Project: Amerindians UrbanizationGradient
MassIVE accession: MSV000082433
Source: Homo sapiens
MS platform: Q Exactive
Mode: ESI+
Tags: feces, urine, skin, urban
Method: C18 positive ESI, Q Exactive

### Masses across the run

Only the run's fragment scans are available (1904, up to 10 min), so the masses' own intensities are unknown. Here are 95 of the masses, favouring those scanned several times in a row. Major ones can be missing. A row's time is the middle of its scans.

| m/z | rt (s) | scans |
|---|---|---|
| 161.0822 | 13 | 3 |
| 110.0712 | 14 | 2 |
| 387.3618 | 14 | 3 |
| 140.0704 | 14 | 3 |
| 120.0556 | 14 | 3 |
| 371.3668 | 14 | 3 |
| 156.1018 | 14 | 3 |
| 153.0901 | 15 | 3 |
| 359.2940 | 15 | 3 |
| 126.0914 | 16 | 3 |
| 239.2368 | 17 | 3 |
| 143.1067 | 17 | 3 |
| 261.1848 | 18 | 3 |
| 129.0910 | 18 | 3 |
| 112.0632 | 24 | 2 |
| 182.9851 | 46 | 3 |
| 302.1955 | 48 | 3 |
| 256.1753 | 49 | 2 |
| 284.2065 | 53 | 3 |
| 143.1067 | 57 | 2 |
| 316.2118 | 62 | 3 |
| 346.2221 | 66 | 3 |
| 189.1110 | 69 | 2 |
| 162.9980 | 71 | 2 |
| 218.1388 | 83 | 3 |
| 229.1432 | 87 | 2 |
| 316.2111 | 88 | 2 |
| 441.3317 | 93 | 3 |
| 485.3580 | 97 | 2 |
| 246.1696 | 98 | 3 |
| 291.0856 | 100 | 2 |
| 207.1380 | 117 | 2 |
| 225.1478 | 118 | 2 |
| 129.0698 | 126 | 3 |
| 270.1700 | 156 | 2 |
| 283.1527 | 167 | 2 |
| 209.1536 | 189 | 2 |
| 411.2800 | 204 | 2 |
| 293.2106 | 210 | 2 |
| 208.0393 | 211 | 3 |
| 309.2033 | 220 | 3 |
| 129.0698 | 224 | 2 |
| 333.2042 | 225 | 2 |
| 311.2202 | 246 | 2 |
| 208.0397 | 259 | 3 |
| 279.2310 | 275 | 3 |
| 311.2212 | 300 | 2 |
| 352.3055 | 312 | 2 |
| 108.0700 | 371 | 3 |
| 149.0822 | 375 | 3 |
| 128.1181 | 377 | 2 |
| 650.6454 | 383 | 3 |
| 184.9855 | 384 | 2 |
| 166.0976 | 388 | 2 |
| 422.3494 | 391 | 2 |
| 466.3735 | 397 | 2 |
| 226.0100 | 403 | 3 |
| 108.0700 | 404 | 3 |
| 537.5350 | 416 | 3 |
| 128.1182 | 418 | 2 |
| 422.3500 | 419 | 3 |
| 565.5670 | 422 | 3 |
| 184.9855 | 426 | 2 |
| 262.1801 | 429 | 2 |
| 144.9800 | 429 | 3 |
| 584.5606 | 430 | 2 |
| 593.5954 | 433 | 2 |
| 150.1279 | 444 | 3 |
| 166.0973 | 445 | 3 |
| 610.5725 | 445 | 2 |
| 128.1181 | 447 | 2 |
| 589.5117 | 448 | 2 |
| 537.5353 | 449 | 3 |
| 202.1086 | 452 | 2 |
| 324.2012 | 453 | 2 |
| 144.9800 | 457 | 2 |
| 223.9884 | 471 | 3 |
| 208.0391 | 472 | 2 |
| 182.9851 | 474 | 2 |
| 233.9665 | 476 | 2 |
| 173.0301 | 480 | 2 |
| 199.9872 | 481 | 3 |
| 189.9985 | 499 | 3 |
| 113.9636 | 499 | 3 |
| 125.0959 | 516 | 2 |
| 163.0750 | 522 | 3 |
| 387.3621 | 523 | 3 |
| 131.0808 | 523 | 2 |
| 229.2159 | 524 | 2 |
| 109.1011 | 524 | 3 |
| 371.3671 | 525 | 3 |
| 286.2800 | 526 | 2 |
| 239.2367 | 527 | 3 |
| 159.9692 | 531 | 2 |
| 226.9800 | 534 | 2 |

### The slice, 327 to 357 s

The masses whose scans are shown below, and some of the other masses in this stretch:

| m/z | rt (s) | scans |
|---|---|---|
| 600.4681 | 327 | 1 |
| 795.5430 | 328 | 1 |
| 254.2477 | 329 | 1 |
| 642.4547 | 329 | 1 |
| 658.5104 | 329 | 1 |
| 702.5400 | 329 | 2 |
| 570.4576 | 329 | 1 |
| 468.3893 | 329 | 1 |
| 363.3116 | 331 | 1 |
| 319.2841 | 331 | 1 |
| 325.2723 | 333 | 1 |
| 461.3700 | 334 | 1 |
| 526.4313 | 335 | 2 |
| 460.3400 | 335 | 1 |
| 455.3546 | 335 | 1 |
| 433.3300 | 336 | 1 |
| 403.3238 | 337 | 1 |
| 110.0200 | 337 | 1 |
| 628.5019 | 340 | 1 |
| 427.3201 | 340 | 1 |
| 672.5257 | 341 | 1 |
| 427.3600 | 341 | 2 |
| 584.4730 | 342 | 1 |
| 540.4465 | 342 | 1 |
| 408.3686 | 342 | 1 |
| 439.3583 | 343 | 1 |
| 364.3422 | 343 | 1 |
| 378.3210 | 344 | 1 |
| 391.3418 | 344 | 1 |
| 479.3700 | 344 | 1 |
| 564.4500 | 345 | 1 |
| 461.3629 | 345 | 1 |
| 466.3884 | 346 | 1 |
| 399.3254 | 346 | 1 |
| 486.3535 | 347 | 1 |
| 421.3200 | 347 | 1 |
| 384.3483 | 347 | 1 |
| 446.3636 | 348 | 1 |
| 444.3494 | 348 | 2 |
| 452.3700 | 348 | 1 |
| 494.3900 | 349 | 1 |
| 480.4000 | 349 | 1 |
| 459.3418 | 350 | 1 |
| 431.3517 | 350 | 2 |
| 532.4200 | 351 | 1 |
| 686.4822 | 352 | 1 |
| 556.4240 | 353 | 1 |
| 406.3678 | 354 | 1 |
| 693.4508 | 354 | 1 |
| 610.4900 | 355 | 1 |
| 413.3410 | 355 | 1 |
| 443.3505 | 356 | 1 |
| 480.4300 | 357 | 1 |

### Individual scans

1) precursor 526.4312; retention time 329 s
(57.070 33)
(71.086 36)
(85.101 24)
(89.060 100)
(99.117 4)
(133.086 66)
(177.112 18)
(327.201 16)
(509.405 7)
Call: Tentatively CCCCCCCCCCCCCOCCOCCOCCOCCOCCOCCOCCO or a related isomer (C27H56O8, [M+NH4]+). Likely class: Organooxygen compounds.
Peak formulas, by exact mass: 57.070: C4H9+ | 71.086: C5H11+ | 85.101: C6H13+ | 99.117: C7H15+ | 327.201: C14H31O8+ (loss of C13H29N) | 509.405: C27H57O8+ (loss of NH3)

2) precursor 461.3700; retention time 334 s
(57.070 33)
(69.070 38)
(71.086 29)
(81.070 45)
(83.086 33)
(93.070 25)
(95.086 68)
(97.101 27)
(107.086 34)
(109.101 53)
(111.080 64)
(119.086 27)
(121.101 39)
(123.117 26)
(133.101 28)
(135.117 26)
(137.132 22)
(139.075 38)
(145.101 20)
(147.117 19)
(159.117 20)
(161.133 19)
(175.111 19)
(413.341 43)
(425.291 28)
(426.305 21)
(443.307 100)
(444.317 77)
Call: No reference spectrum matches. No formula scored well. Fragments with one fitting formula: 161.133 C12H17+, 159.117 C12H15+, 147.117 C11H15+, 145.101 C11H13+, 137.132 C10H17+, 135.117 C10H15+, 133.101 C10H13+, 123.117 C9H15+, 119.086 C9H11+, 109.101 C8H13+, 107.086 C8H11+, 97.101 C7H13+, 95.086 C7H11+, 93.070 C7H9+, 83.086 C6H11+, 81.070 C6H9+, 71.086 C5H11+, 69.070 C5H9+, 57.070 C4H9+.

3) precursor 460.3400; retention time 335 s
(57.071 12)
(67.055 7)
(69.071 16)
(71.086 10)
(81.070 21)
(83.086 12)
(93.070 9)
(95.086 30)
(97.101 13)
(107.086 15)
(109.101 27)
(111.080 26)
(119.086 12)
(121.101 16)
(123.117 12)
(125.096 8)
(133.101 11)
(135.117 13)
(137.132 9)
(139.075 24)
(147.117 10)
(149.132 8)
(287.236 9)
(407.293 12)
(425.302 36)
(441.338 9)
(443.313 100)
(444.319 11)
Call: Tentative composition C26H47NNaO4+. This ion alone may not settle the call.
Peak formulas, by exact mass: 57.071: C4H9+ | 67.055: C5H7+ | 69.071: C5H9+ | 71.086: C5H11+ | 81.070: C6H9+ | 83.086: C6H11+ | 93.070: C7H9+ | 95.086: C7H11+ | 97.101: C7H13+ | 107.086: C8H11+ | 109.101: C8H13+ | 111.080: C7H11O+ | 119.086: C9H11+ | 123.117: C9H15+ | 125.096: C8H13O+ | 133.101: C10H13+ | 135.117: C10H15+ | 137.132: C10H17+ | 139.075: C8H11O2+ | 147.117: C11H15+ | 149.132: C11H17+ | 443.313: C26H44NaO4+ (loss of NH3)

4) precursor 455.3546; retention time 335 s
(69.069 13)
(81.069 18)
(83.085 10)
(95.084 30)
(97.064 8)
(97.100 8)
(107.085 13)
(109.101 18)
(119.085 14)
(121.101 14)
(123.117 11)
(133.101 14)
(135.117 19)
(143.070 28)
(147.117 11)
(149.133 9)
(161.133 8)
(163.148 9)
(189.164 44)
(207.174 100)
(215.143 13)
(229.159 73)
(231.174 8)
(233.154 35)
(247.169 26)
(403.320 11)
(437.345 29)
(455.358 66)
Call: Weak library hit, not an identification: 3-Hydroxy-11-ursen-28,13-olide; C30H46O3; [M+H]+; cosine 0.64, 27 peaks. Formula candidates: C30H47O3+ 0.65; C27H51O3S+ 0.35. Assuming C30H47O3+: fragments: 437.345 C30H45O2+, 403.320 C26H43O3+, 247.169 C16H23O2+, 233.154 C15H21O2+, 231.174 C16H23O+, 229.159 C16H21O+, 215.143 C15H19O+, 207.174 C14H23O+, 189.164 C14H21+, 163.148 C12H19+, 161.133 C12H17+, 149.133 C11H17+, 147.117 C11H15+, 143.070 C7H11O3+, 135.117 C10H15+, 133.101 C10H13+, 123.117 C9H15+, 119.085 C9H11+, 109.101 C8H13+, 107.085 C8H11+, 97.064 C6H9O+, 95.084 C7H11+, 83.085 C6H11+, 81.069 C6H9+, 69.069 C5H9+. Losses from the precursor: H2O to 437.345.

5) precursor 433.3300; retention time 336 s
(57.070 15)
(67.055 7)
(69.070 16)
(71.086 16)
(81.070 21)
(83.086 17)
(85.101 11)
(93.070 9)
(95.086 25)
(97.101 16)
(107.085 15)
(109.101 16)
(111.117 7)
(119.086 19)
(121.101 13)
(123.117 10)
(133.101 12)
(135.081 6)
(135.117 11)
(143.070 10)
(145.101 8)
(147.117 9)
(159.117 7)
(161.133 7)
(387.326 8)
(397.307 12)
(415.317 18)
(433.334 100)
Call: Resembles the [M+H-H2O]+ spectrum of cholestan-6-oxo-3,5-diol (LMST01010126) (CC(C)CCCC(C)C1CCC2C3CC(=O)C4(O)CC(O)CCC4(C)C3CCC12C, m/z 401.3414); the precursor differs by +O2. Ion formula C27H45O4+. The link is tentative.
Peak formulas, by exact mass: 57.070: C4H9+ | 67.055: C5H7+ | 69.070: C5H9+ | 71.086: C5H11+ | 81.070: C6H9+ | 83.086: C6H11+ | 93.070: C7H9+ | 95.086: C7H11+ | 97.101: C7H13+ | 107.085: C8H11+ | 109.101: C8H13+ | 111.117: C8H15+ | 119.086: C9H11+ | 123.117: C9H15+ | 133.101: C10H13+ | 135.081: C9H11O+ | 135.117: C10H15+ | 145.101: C11H13+ | 147.117: C11H15+ | 159.117: C12H15+ | 161.133: C12H17+ | 433.334: precursor

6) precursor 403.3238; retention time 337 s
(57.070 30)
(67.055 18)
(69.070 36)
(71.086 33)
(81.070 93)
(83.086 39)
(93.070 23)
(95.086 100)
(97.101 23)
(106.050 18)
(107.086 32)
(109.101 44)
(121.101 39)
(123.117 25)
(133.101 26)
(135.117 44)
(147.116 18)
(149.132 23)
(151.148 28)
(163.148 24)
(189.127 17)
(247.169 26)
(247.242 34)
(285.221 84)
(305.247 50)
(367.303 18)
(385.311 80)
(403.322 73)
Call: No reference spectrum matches. No formula scored well. Losses from the precursor: 2 H2O to 367.303. Fragments with one fitting formula: 163.148 C12H19+, 151.148 C11H19+, 149.132 C11H17+, 147.116 C11H15+, 135.117 C10H15+, 133.101 C10H13+, 123.117 C9H15+, 109.101 C8H13+, 107.086 C8H11+, 106.050 C3H8NO3+, 97.101 C7H13+, 95.086 C7H11+, 93.070 C7H9+, 83.086 C6H11+, 81.070 C6H9+, 71.086 C5H11+, 69.070 C5H9+, 67.055 C5H7+, 57.070 C4H9+.

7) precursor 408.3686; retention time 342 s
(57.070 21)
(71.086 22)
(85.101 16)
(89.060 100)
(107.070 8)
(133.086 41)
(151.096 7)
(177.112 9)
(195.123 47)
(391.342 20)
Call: Tentatively 2-[2-[2-(2-tetradecoxyethoxy)ethoxy]ethoxy]ethanol, CCCCCCCCCCCCCCOCCOCCOCCOCCO or a related isomer (C22H46O5, [M+NH4]+). Likely class: Organooxygen compounds.
Peak formulas, by exact mass: 57.070: C4H9+ | 71.086: C5H11+ | 85.101: C6H13+ | 107.070: C4H11O3+ | 151.096: C6H15O4+ | 195.123: C8H19O5+ | 391.342: C22H47O5+ (loss of NH3)

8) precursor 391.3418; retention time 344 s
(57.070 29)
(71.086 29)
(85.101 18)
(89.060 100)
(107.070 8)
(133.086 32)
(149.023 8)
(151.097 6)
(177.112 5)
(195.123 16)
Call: Comes out with scan 7, and together they fit one molecule, C22H46O5, as [M+NH4]+ there and [M+H]+ here. The ion is then C22H47O5+.
Peak formulas, by exact mass: 57.070: C4H9+ | 71.086: C5H11+ | 85.101: C6H13+ | 107.070: C4H11O3+ | 151.097: C6H15O4+ | 195.123: C8H19O5+ (loss of C14H28)

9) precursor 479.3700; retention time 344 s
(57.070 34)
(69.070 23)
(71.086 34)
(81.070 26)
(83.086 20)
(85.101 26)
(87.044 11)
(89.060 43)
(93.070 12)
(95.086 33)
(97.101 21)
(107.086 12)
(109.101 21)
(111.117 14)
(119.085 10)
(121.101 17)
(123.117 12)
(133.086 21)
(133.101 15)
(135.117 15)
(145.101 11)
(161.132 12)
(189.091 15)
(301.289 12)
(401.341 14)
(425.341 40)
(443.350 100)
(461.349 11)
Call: Ion C29H51O5+, likely [M+H]+ of C29H50O5; structure open.
Peak formulas, by exact mass: 57.070: C4H9+ | 69.070: C5H9+ | 71.086: C5H11+ | 81.070: C6H9+ | 83.086: C6H11+ | 85.101: C6H13+ | 87.044: C4H7O2+ | 93.070: C7H9+ | 95.086: C7H11+ | 97.101: C7H13+ | 107.086: C8H11+ | 109.101: C8H13+ | 111.117: C8H15+ | 119.085: C9H11+ | 123.117: C9H15+ | 133.101: C10H13+ | 135.117: C10H15+ | 145.101: C11H13+ | 161.132: C12H17+ | 189.091: C12H13O2+ | 301.289: C22H37+ (loss of C7H14O5) | 401.341: C27H45O2+ (loss of C2H6O3) | 425.341: C29H45O2+ (loss of 3 H2O) | 443.350: C29H47O3+ (loss of 2 H2O)

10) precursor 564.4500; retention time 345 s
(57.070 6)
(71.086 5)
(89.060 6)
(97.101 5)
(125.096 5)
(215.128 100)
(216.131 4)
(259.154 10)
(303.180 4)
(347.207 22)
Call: Ion C30H62NO8+, likely [M+NH4]+ of C30H58O8; structure open.
Peak formulas, by exact mass: 57.070: C4H9+ | 71.086: C5H11+ | 97.101: C7H13+ | 125.096: C8H13O+ | 215.128: C11H19O4+ | 259.154: C13H23O5+ | 303.180: C15H27O6+

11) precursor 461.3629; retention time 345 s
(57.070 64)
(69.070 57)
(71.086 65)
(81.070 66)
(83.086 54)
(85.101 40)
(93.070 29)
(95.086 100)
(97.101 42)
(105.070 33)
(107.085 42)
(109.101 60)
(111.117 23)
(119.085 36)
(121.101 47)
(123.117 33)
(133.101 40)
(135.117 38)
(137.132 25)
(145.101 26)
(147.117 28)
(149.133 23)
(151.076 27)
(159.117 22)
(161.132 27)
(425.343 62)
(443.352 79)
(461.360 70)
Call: Comes out with scan 9, and the two masses fit one molecule, C29H50O5, as [M+H]+ there and [M+H-H2O]+ here. That would make the ion C29H49O4+.
Peak formulas, by exact mass: 57.070: C4H9+ | 69.070: C5H9+ | 71.086: C5H11+ | 81.070: C6H9+ | 83.086: C6H11+ | 85.101: C6H13+ | 93.070: C7H9+ | 95.086: C7H11+ | 97.101: C7H13+ | 105.070: C8H9+ | 107.085: C8H11+ | 109.101: C8H13+ | 111.117: C8H15+ | 119.085: C9H11+ | 123.117: C9H15+ | 133.101: C10H13+ | 135.117: C10H15+ | 137.132: C10H17+ | 145.101: C11H13+ | 147.117: C11H15+ | 149.133: C11H17+ | 151.076: C9H11O2+ | 159.117: C12H15+ | 161.132: C12H17+ | 425.343: C29H45O2+ (loss of 2 H2O) | 443.352: C29H47O3+ (loss of H2O) | 461.360: precursor

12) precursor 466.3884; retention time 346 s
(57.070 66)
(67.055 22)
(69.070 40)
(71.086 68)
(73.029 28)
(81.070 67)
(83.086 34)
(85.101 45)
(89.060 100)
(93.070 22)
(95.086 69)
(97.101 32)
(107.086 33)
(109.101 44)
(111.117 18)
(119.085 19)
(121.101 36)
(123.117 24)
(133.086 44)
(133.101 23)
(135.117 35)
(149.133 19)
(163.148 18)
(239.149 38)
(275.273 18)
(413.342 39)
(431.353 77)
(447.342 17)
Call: Ion C28H52NO4+, likely [M+NH4]+ of C28H48O4; structure open.
Peak formulas, by exact mass: 57.070: C4H9+ | 67.055: C5H7+ | 69.070: C5H9+ | 71.086: C5H11+ | 73.029: C3H5O2+ | 81.070: C6H9+ | 83.086: C6H11+ | 85.101: C6H13+ | 93.070: C7H9+ | 95.086: C7H11+ | 97.101: C7H13+ | 107.086: C8H11+ | 109.101: C8H13+ | 111.117: C8H15+ | 119.085: C9H11+ | 123.117: C9H15+ | 133.101: C10H13+ | 135.117: C10H15+ | 149.133: C11H17+ | 163.148: C12H19+ | 275.273: C20H35+ (loss of C8H17NO4) | 413.342: C28H45O2+ (loss of 2 H2O + NH3) | 431.353: C28H47O3+ (loss of H2O + NH3)

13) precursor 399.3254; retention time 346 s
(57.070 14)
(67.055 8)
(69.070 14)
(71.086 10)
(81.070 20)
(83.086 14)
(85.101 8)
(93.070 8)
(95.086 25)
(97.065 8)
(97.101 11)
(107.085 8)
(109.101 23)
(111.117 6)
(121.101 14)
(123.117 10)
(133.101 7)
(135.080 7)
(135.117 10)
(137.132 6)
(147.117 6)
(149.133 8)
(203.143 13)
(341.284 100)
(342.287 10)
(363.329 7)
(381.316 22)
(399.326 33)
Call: Composition C27H43O2+; not identified further.
Peak formulas, by exact mass: 57.070: C4H9+ | 67.055: C5H7+ | 69.070: C5H9+ | 71.086: C5H11+ | 81.070: C6H9+ | 83.086: C6H11+ | 85.101: C6H13+ | 93.070: C7H9+ | 95.086: C7H11+ | 97.065: C6H9O+ | 97.101: C7H13+ | 107.085: C8H11+ | 109.101: C8H13+ | 111.117: C8H15+ | 123.117: C9H15+ | 133.101: C10H13+ | 135.080: C9H11O+ | 135.117: C10H15+ | 137.132: C10H17+ | 147.117: C11H15+ | 149.133: C11H17+ | 203.143: C14H19O+ (loss of C13H24O) | 341.284: C24H37O+ (loss of C3H6O) | 381.316: C27H41O+ (loss of H2O) | 399.326: precursor

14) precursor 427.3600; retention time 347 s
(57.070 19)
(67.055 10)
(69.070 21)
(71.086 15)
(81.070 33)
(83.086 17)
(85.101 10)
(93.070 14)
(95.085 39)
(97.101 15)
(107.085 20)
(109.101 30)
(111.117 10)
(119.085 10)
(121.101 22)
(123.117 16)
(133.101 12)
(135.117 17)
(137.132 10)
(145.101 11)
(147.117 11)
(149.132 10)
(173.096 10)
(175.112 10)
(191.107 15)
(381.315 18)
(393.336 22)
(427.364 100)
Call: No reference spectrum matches. No formula scored well. Fragments with one fitting formula: 149.132 C11H17+, 147.117 C11H15+, 145.101 C11H13+, 137.132 C10H17+, 135.117 C10H15+, 133.101 C10H13+, 123.117 C9H15+, 119.085 C9H11+, 111.117 C8H15+, 109.101 C8H13+, 107.085 C8H11+, 97.101 C7H13+, 95.085 C7H11+, 93.070 C7H9+, 85.101 C6H13+, 83.086 C6H11+, 81.070 C6H9+, 71.086 C5H11+, 69.070 C5H9+, 67.055 C5H7+, 57.070 C4H9+.

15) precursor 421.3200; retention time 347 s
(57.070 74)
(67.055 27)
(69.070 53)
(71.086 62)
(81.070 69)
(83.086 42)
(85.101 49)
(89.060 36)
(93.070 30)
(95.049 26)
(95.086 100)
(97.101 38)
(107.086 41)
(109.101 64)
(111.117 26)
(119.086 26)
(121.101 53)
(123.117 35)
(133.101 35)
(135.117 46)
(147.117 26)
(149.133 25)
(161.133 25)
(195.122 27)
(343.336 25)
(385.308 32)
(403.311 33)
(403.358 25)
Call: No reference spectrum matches. No formula scored well. Losses from the precursor: H2O to 403.311. Fragments with one fitting formula: 161.133 C12H17+, 149.133 C11H17+, 147.117 C11H15+, 135.117 C10H15+, 133.101 C10H13+, 123.117 C9H15+, 119.086 C9H11+, 111.117 C8H15+, 109.101 C8H13+, 107.086 C8H11+, 97.101 C7H13+, 95.086 C7H11+, 93.070 C7H9+, 89.060 C4H9O2+, 85.101 C6H13+, 83.086 C6H11+, 81.070 C6H9+, 71.086 C5H11+, 69.070 C5H9+, 67.055 C5H7+, 57.070 C4H9+.

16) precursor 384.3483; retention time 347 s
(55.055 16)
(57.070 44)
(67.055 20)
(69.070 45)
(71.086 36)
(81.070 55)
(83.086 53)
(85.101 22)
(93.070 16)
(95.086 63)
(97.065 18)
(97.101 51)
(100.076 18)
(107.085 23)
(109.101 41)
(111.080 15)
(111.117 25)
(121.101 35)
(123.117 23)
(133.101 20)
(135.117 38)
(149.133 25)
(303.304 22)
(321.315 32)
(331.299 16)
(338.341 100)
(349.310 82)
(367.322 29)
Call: Composition C23H46NO3+; not identified further.
Peak formulas, by exact mass: 55.055: C4H7+ | 57.070: C4H9+ | 67.055: C5H7+ | 69.070: C5H9+ | 71.086: C5H11+ | 81.070: C6H9+ | 83.086: C6H11+ | 85.101: C6H13+ | 93.070: C7H9+ | 95.086: C7H11+ | 97.065: C6H9O+ | 97.101: C7H13+ | 100.076: C5H10NO+ | 107.085: C8H11+ | 109.101: C8H13+ | 111.080: C7H11O+ | 111.117: C8H15+ | 123.117: C9H15+ | 133.101: C10H13+ | 135.117: C10H15+ | 149.133: C11H17+ | 303.304: C22H39+ | 321.315: C22H41O+ (loss of CH5NO2) | 331.299: C23H39O+ (loss of 2 H2O + NH3) | 338.341: C22H44NO+ (loss of CH2O2) | 349.310: C23H41O2+ (loss of H2O + NH3) | 367.322: C23H43O3+ (loss of NH3)

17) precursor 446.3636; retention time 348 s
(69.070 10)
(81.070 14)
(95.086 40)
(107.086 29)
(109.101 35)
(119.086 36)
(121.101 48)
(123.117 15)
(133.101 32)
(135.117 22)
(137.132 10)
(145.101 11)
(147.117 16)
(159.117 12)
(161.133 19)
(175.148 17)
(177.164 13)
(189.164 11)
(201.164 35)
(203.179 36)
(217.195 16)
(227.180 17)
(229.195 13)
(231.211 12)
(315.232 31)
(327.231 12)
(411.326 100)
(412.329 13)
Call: Level 4: C28H48NO3+.
Peak formulas, by exact mass: 69.070: C5H9+ | 81.070: C6H9+ | 95.086: C7H11+ | 107.086: C8H11+ | 109.101: C8H13+ | 119.086: C9H11+ | 123.117: C9H15+ | 133.101: C10H13+ | 135.117: C10H15+ | 137.132: C10H17+ | 145.101: C11H13+ | 147.117: C11H15+ | 159.117: C12H15+ | 161.133: C12H17+ | 175.148: C13H19+ | 177.164: C13H21+ | 189.164: C14H21+ | 201.164: C15H21+ | 203.179: C15H23+ | 217.195: C16H25+ | 227.180: C17H23+ | 229.195: C17H25+ | 231.211: C17H27+ | 315.232: C21H31O2+ (loss of C7H17NO) | 411.326: C28H43O2+ (loss of H2O + NH3)

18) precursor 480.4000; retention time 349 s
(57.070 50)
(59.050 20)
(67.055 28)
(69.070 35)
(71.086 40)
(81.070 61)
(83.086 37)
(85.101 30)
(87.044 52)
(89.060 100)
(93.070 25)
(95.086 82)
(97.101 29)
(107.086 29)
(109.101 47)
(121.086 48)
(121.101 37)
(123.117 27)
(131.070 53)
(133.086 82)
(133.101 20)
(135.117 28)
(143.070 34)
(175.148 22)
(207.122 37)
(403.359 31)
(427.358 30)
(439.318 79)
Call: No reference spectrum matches. No formula scored well. Fragments with one fitting formula: 135.117 C10H15+, 133.101 C10H13+, 123.117 C9H15+, 109.101 C8H13+, 107.086 C8H11+, 97.101 C7H13+, 95.086 C7H11+, 93.070 C7H9+, 89.060 C4H9O2+, 87.044 C4H7O2+, 85.101 C6H13+, 83.086 C6H11+, 81.070 C6H9+, 71.086 C5H11+, 69.070 C5H9+, 67.055 C5H7+, 59.050 C3H7O+, 57.070 C4H9+.

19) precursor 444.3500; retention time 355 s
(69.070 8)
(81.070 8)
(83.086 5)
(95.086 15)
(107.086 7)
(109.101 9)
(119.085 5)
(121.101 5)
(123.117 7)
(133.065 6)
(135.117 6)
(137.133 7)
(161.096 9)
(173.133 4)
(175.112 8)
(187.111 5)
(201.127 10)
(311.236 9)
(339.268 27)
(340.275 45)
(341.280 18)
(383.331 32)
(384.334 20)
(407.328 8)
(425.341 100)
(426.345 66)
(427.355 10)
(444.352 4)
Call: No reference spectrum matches. No formula scored well. Fragments with one fitting formula: 137.133 C10H17+, 135.117 C10H15+, 123.117 C9H15+, 109.101 C8H13+, 107.086 C8H11+, 95.086 C7H11+, 83.086 C6H11+, 81.070 C6H9+, 69.070 C5H9+.

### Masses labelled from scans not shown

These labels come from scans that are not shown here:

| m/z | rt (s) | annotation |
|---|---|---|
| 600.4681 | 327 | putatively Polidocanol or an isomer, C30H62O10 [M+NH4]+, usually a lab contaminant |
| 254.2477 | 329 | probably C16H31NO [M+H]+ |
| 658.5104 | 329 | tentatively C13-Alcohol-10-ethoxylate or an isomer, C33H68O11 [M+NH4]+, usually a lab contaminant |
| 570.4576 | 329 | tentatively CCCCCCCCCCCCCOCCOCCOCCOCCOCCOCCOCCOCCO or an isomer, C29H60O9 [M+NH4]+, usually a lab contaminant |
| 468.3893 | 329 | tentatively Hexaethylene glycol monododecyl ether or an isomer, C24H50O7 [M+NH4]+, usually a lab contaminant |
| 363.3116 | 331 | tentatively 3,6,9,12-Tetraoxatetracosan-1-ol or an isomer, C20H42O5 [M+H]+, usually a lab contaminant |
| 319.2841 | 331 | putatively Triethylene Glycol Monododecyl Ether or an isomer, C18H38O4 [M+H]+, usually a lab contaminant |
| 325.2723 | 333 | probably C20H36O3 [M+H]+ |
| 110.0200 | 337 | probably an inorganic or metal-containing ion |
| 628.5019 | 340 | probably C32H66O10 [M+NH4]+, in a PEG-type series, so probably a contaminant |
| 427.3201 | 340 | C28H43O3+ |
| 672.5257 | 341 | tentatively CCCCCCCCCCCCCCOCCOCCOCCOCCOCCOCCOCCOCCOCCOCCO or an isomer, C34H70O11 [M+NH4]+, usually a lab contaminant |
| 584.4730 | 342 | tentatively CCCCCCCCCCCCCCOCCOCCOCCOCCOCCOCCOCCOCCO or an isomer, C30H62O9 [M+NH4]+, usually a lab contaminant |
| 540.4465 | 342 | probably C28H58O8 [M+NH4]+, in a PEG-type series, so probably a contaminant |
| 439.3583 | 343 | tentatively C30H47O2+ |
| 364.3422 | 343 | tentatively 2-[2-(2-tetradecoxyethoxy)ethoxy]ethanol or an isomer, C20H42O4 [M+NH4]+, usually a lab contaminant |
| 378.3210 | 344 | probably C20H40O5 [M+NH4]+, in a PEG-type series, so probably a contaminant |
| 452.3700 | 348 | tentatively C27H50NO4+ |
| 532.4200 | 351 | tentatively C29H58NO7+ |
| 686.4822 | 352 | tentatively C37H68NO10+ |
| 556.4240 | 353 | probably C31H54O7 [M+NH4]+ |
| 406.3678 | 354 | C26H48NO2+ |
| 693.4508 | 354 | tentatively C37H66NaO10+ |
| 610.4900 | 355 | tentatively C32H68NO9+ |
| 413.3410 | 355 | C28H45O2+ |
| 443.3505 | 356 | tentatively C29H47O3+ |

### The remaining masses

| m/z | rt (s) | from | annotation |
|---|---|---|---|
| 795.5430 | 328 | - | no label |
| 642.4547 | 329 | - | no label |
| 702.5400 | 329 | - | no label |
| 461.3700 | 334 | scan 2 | no label |
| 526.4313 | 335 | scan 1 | tentatively CCCCCCCCCCCCCOCCOCCOCCOCCOCCOCCOCCO or an isomer, C27H56O8 [M+NH4]+, usually a lab contaminant |
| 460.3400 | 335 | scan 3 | tentatively C26H47NNaO4+ |
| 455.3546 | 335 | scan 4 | no label |
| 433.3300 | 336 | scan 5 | C27H45O4+ |
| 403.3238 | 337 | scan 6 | no label |
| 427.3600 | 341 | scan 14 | no label |
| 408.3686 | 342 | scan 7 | tentatively 2-[2-[2-(2-tetradecoxyethoxy)ethoxy]ethoxy]ethanol or an isomer, C22H46O5 [M+NH4]+, usually a lab contaminant |
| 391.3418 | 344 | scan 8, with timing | probably [M+H]+ of the molecule that gives 408.3686 (C22H46O5), usually a lab contaminant |
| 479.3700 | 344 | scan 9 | probably C29H50O5 [M+H]+ |
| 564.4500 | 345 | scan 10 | probably C30H58O8 [M+NH4]+ |
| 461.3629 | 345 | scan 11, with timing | probably [M+H-H2O]+ of the molecule that gives 479.3700 (C29H50O5) |
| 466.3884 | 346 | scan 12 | probably C28H48O4 [M+NH4]+ |
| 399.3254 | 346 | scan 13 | C27H43O2+ |
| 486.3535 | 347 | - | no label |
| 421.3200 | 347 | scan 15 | no label |
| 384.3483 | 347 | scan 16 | C23H46NO3+ |
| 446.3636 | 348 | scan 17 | C28H48NO3+ |
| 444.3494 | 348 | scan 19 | no label |
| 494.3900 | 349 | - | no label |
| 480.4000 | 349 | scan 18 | no label |
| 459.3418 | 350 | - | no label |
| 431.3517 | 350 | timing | probably [M+H-H2O]+ of the molecule that gives 466.3884 (C28H48O4) |
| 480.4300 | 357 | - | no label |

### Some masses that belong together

- At 342 s, 2 masses probably come from one molecule, tentatively 2-[2-[2-(2-tetradecoxyethoxy)ethoxy]ethoxy]ethanol or an isomer (C22H46O5), usually a lab contaminant: 408.3686 [M+NH4]+ and 391.3418 [M+H]+.
- At 344 s, 2 masses probably come from one molecule, C29H50O5: 479.3700 [M+H]+ and 461.3629 [M+H-H2O]+.
- At 346 s, 2 masses probably come from one molecule, C28H48O4: 466.3884 [M+NH4]+ and 431.3517 [M+H-H2O]+.